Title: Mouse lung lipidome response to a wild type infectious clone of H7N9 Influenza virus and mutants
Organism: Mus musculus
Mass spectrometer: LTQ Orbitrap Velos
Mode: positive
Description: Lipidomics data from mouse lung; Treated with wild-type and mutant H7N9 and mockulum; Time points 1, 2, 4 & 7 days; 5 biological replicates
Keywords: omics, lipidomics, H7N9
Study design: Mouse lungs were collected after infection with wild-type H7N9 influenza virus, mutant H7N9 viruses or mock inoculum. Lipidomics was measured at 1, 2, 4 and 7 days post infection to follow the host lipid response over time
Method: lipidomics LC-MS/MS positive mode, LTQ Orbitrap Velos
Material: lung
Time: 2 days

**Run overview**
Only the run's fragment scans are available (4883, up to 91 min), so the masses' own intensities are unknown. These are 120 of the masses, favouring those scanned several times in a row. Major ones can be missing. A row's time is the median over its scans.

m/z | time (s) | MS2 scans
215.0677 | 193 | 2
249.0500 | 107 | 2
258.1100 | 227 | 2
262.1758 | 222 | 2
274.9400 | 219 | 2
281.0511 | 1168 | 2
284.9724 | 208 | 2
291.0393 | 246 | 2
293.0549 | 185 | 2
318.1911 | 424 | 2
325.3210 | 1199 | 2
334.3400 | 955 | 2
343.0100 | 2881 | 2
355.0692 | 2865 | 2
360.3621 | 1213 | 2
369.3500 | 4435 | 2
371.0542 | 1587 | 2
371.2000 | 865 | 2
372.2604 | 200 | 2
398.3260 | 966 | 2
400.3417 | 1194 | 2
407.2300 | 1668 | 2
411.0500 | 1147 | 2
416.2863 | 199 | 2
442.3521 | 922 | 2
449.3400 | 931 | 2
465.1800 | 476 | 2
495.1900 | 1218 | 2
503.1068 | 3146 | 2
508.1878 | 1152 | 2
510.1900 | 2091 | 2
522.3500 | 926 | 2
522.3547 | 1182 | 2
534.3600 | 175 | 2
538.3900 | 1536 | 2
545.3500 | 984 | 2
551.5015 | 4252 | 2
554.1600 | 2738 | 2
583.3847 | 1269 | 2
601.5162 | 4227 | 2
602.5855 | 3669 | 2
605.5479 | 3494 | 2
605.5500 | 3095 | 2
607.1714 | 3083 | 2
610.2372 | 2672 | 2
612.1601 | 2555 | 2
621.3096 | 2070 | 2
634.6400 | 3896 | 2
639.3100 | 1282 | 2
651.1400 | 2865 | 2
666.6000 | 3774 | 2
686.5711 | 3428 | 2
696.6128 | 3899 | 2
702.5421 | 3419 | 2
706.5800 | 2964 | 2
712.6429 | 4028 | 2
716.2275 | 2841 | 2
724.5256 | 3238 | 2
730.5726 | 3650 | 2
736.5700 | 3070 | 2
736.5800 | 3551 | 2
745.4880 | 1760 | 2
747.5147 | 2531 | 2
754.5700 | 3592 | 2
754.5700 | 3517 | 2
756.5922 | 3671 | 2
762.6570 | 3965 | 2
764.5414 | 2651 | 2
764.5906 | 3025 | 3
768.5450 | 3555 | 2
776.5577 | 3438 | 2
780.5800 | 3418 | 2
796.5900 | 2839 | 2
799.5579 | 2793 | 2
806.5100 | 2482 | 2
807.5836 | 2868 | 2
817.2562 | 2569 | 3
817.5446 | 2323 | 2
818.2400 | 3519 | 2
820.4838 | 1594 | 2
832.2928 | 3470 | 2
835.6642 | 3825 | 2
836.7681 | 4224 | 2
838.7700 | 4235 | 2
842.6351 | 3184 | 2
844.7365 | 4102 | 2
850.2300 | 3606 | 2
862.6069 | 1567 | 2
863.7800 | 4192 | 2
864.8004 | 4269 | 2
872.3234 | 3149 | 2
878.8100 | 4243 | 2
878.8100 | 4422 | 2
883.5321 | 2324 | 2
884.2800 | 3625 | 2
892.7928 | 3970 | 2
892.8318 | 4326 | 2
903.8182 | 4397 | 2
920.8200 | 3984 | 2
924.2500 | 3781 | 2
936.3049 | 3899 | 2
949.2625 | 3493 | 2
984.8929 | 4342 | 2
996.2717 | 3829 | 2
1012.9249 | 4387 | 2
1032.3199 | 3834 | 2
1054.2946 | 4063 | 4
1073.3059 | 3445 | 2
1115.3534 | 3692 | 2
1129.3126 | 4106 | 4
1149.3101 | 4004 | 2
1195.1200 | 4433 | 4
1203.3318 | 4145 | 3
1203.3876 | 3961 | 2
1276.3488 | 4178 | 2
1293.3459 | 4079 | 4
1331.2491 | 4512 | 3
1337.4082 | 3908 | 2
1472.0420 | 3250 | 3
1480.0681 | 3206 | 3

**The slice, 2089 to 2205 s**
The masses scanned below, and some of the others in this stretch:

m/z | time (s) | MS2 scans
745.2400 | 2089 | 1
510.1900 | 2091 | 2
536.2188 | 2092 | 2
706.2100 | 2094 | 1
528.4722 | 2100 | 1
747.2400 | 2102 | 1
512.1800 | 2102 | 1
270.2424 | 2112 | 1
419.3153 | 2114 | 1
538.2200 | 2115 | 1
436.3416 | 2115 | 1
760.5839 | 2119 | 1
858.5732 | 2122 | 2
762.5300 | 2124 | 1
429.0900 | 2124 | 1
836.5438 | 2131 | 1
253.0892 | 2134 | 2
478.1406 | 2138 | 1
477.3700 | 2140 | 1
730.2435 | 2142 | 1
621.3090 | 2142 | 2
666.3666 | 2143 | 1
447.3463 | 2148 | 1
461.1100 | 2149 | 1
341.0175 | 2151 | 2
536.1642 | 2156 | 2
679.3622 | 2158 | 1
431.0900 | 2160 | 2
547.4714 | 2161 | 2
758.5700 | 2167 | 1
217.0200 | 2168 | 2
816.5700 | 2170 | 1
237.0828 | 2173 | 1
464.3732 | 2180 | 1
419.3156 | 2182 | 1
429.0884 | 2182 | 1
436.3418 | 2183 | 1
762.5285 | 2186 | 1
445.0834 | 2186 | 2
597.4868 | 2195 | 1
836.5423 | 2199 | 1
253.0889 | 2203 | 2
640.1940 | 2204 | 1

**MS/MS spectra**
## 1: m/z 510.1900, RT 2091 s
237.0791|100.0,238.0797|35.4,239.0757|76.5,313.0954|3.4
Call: Formula candidates: C23H32N3O8S+, score 0.21. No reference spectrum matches.

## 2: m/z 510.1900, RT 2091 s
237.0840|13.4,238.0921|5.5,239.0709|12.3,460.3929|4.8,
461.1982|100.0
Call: Formula candidates: C23H32N3O8S+, score 0.14. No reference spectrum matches.

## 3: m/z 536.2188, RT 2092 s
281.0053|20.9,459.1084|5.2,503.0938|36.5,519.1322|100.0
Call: Likely siloxane background ion. This scan alone may not settle the call. (p = 0.93)

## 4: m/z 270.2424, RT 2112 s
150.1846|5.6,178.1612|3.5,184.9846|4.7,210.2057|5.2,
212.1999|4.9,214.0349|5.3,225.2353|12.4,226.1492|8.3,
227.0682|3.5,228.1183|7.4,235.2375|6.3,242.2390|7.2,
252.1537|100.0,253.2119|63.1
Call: Tentative composition C16H32NO2+. Some main peaks are unassigned, so the spectrum may be mixed.

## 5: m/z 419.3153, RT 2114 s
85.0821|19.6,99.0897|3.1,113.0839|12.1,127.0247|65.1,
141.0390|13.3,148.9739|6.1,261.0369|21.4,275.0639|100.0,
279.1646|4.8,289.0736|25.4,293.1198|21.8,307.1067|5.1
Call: Tentative composition C26H43O4+. This scan alone may not settle the call. Some main peaks are unassigned, so the spectrum may be mixed.

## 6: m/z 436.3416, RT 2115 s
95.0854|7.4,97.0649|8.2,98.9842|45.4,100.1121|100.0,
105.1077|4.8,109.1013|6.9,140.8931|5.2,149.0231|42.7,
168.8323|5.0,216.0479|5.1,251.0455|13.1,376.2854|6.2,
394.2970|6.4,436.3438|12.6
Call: Tentative composition C26H46NO4+. This spectrum alone may not be enough to confirm it. (p = 0.65).
Peak assignments:
  436.3438 C26H46NO4+ precursor
  394.2970 C23H40NO4+ (loss of C3H6)
  376.2854 C23H38NO3+ (loss of C3H8O)
  149.0231 C8H5O3+
  109.1013 C8H13+
  97.0649 C6H9O+
  95.0854 C7H11+

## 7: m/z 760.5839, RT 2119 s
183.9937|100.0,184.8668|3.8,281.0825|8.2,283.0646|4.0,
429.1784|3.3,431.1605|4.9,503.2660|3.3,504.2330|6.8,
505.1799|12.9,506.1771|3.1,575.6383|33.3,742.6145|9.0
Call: Likely the lipid PC 34:1 (C42H82NO8P, [M+H]+). (p = 0.72)

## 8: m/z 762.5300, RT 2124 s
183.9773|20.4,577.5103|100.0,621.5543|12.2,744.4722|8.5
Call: Tentative composition C40H77NO10P+. This scan alone may not settle the call. (p = 0.58)

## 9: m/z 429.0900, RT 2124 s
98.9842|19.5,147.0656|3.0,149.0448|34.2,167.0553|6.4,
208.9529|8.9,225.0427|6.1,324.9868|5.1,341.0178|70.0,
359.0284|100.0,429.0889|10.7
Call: Likely siloxane background ion. (p = 0.95)

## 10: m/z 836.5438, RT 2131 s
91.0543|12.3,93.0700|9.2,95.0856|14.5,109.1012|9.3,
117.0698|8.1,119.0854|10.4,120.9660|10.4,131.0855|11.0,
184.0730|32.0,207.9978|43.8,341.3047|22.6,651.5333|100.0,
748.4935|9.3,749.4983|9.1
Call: Lipid: PS 40:6 (C46H78NO10P, [M+H]+).
Peak assignments:
  748.4935 C42H71NO8P+ (loss of C4H8O2)
  341.3047 C21H41O3+
  131.0855 C10H11+
  119.0854 C9H11+
  117.0698 C9H9+
  109.1012 C8H13+
  95.0856 C7H11+
  93.0700 C7H9+
  91.0543 C7H7+

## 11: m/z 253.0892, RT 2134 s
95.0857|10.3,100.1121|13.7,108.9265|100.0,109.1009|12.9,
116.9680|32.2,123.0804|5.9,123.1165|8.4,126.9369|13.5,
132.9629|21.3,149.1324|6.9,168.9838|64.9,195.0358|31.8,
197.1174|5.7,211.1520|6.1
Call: Fragments with one fitting formula: 149.1324 C11H17+, 123.1165 C9H15+, 123.0804 C8H11O+, 109.1009 C8H13+, 95.0857 C7H11+. Formula: undetermined. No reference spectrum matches.

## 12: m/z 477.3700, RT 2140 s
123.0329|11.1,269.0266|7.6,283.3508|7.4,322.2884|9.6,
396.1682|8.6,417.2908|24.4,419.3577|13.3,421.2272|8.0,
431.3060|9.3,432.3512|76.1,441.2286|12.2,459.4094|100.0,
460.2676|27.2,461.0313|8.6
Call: Tentative composition C28H49N2O4+. This scan alone may not settle the call.

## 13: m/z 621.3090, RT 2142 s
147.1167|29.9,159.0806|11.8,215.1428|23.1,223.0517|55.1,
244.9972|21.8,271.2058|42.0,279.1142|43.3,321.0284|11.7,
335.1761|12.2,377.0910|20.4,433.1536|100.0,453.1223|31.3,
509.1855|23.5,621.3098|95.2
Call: Likely formula C33H50O7P2 ([M+H]+, ion C33H51O7P2+). (p = 0.93). Likely class: Benzene and substituted derivatives.
Peak assignments:
  621.3098 C33H51O7P2+ precursor
  509.1855 C25H35O7P2+
  453.1223 C21H27O7P2+
  433.1536 C19H31O7P2+
  377.0910 C15H23O7P2+
  321.0284 C11H15O7P2+
  279.1142 C15H20O3P+
  271.2058 C19H27O+
  244.9972 C5H11O7P2+
  223.0517 C11H12O3P+
  215.1428 C15H19O+
  159.0806 C11H11O+
  147.1167 C11H15+

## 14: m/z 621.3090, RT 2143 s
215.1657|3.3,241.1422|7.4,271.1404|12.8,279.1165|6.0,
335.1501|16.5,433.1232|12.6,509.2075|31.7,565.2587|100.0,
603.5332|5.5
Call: The ion is C33H51O7P2+. This scan alone may not settle the call.

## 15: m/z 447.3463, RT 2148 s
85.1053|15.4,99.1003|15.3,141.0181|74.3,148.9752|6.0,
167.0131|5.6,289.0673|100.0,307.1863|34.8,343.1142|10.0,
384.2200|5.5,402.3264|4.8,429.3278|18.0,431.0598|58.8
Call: Tentative composition C28H47O4+. Some main peaks are unassigned, so the spectrum may be mixed.

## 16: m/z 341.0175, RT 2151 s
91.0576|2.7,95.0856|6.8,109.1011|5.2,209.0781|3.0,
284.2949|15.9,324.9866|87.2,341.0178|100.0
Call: Fragments with one fitting formula: 109.1011 C8H13+, 95.0856 C7H11+. Formula: undetermined. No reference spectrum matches.

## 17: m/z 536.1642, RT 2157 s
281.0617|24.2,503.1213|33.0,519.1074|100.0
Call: Likely siloxane background ion. This scan alone may not settle the call. (p = 0.93)

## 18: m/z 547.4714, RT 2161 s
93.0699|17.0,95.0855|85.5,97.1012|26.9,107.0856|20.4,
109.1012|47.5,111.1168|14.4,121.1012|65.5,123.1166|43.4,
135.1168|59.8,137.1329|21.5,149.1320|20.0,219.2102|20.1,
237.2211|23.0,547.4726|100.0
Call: The ion is C35H63O4+. (p = 0.97).
Peak assignments:
  547.4726 C35H63O4+ precursor
  237.2211 C16H29O+
  219.2102 C16H27+
  149.1320 C11H17+
  137.1329 C10H17+
  135.1168 C10H15+
  123.1166 C9H15+
  121.1012 C9H13+
  111.1168 C8H15+
  109.1012 C8H13+
  107.0856 C8H11+
  97.1012 C7H13+
  95.0855 C7H11+
  93.0699 C7H9+

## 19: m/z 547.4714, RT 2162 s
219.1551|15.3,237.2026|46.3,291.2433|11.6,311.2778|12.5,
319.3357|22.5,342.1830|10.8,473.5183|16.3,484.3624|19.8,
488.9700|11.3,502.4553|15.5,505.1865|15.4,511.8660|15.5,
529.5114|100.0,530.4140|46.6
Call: The ion is C35H63O4+. This scan alone may not settle the call. Some main peaks are unassigned, so the spectrum may be mixed.

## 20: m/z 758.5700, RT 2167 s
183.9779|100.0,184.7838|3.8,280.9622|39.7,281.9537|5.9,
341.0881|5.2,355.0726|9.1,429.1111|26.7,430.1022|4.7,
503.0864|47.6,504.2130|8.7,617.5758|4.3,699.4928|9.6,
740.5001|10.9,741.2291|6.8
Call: Tentative composition C42H81NO8P+. This scan alone may not settle the call. Some main peaks are unassigned, so the spectrum may be mixed.

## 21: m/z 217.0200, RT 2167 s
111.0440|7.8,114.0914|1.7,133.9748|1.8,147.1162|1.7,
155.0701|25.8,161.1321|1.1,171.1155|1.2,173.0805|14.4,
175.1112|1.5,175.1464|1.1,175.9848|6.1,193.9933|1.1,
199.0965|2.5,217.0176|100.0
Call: Formula: undetermined. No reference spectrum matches.

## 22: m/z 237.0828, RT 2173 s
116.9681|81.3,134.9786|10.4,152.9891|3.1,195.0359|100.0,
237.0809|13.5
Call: Likely inorganic or metal-containing ion. (p = 0.93)

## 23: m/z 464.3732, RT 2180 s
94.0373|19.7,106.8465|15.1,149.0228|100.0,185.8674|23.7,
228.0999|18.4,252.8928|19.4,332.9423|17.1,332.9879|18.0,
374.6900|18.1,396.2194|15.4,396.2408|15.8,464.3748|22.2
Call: Tentative composition C28H50NO4+.

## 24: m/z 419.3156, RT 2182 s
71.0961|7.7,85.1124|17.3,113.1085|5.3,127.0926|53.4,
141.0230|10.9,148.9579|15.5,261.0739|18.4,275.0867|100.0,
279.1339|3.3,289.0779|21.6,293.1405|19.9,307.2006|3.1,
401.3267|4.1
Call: Tentative composition C26H43O4+. This scan alone may not settle the call. Some main peaks are unassigned, so the spectrum may be mixed.

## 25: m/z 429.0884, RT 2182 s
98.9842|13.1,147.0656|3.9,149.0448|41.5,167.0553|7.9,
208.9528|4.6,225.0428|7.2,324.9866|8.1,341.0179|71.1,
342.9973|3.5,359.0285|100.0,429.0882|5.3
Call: Likely siloxane background ion. (p = 0.95)

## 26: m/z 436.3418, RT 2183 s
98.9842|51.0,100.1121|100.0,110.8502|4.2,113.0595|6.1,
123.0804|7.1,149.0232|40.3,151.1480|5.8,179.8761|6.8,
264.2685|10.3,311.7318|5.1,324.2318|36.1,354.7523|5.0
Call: Tentative composition C26H46NO4+. Another ion of the same compound would help confirm this. (p = 0.65).
Peak assignments:
  264.2685 C18H34N+
  151.1480 C11H19+
  149.0232 C8H5O3+
  123.0804 C8H11O+
  113.0595 C6H9O2+

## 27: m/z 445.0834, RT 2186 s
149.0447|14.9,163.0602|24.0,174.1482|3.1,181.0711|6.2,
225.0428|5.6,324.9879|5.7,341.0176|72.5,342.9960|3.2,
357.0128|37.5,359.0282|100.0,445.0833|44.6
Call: Likely siloxane background ion. (p = 0.95)

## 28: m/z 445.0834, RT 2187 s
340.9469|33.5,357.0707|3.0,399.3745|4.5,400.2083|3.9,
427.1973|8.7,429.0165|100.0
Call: Likely siloxane background ion. This scan alone may not settle the call. (p = 0.93)

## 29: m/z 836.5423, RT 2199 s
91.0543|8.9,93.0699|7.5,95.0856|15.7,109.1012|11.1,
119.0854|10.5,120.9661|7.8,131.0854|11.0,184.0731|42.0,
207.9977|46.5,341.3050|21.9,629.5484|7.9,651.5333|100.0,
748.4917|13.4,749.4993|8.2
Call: Lipid: PS 40:6 (C46H78NO10P, [M+H]+).
Peak assignments:
  748.4917 C42H71NO8P+ (loss of C4H8O2)
  629.5484 C41H73O4+
  341.3050 C21H41O3+
  131.0854 C10H11+
  119.0854 C9H11+
  109.1012 C8H13+
  95.0856 C7H11+
  93.0699 C7H9+
  91.0543 C7H7+

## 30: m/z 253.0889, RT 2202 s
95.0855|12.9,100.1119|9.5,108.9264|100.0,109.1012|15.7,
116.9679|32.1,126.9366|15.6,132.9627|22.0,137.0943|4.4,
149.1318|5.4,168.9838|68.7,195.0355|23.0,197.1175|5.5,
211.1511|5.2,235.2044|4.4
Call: Fragments with one fitting formula: 149.1318 C11H17+, 109.1012 C8H13+, 95.0855 C7H11+. Formula: undetermined. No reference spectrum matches.

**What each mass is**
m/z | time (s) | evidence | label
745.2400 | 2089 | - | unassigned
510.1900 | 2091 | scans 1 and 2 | unassigned
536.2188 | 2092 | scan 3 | probably a siloxane background ion
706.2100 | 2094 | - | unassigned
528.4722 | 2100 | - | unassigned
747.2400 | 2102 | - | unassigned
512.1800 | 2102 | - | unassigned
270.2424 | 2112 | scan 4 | tentatively C16H32NO2+ (the spectrum may be mixed)
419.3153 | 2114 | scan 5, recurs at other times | tentatively C26H43O4+ (the spectrum may be mixed) (perhaps background, or a peak's tail)
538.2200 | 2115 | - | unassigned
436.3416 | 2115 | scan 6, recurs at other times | tentatively C26H46NO4+ (perhaps background, or a peak's tail)
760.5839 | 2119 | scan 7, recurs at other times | likely PC 34:1, C42H82NO8P [M+H]+ (perhaps background, or a peak's tail)
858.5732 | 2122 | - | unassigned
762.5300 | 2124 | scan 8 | tentatively C40H77NO10P+
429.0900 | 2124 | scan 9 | probably a siloxane background ion
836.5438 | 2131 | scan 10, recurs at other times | PS 40:6, C46H78NO10P [M+H]+ (perhaps background, or a peak's tail)
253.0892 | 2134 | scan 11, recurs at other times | unassigned (perhaps background, or a peak's tail)
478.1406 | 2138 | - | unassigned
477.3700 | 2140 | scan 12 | tentatively C28H49N2O4+
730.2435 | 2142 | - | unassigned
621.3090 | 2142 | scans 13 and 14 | probably C33H50O7P2 [M+H]+
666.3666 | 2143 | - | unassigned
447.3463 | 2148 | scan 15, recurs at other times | tentatively C28H47O4+ (the spectrum may be mixed) (perhaps background, or a peak's tail)
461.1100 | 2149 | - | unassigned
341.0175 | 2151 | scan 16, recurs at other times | unassigned (perhaps background, or a peak's tail)
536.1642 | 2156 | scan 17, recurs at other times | probably a siloxane background ion (perhaps background, or a peak's tail)
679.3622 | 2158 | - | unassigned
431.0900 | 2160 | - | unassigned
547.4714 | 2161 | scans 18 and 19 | C35H63O4+
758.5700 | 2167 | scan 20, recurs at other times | tentatively C42H81NO8P+ (the spectrum may be mixed) (perhaps background, or a peak's tail)
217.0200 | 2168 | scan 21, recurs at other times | unassigned (perhaps background, or a peak's tail)
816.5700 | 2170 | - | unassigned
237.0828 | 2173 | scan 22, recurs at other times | probably an inorganic or metal-containing ion (perhaps background, or a peak's tail)
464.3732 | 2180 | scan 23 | tentatively C28H50NO4+
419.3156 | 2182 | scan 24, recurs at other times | tentatively C26H43O4+ (the spectrum may be mixed) (perhaps background, or a peak's tail)
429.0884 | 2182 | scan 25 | probably a siloxane background ion
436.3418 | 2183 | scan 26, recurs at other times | tentatively C26H46NO4+ (perhaps background, or a peak's tail)
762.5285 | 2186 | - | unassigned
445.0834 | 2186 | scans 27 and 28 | probably a siloxane background ion
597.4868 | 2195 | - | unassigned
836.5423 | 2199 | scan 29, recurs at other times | PS 40:6, C46H78NO10P [M+H]+ (perhaps background, or a peak's tail)
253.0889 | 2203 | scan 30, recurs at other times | unassigned (perhaps background, or a peak's tail)
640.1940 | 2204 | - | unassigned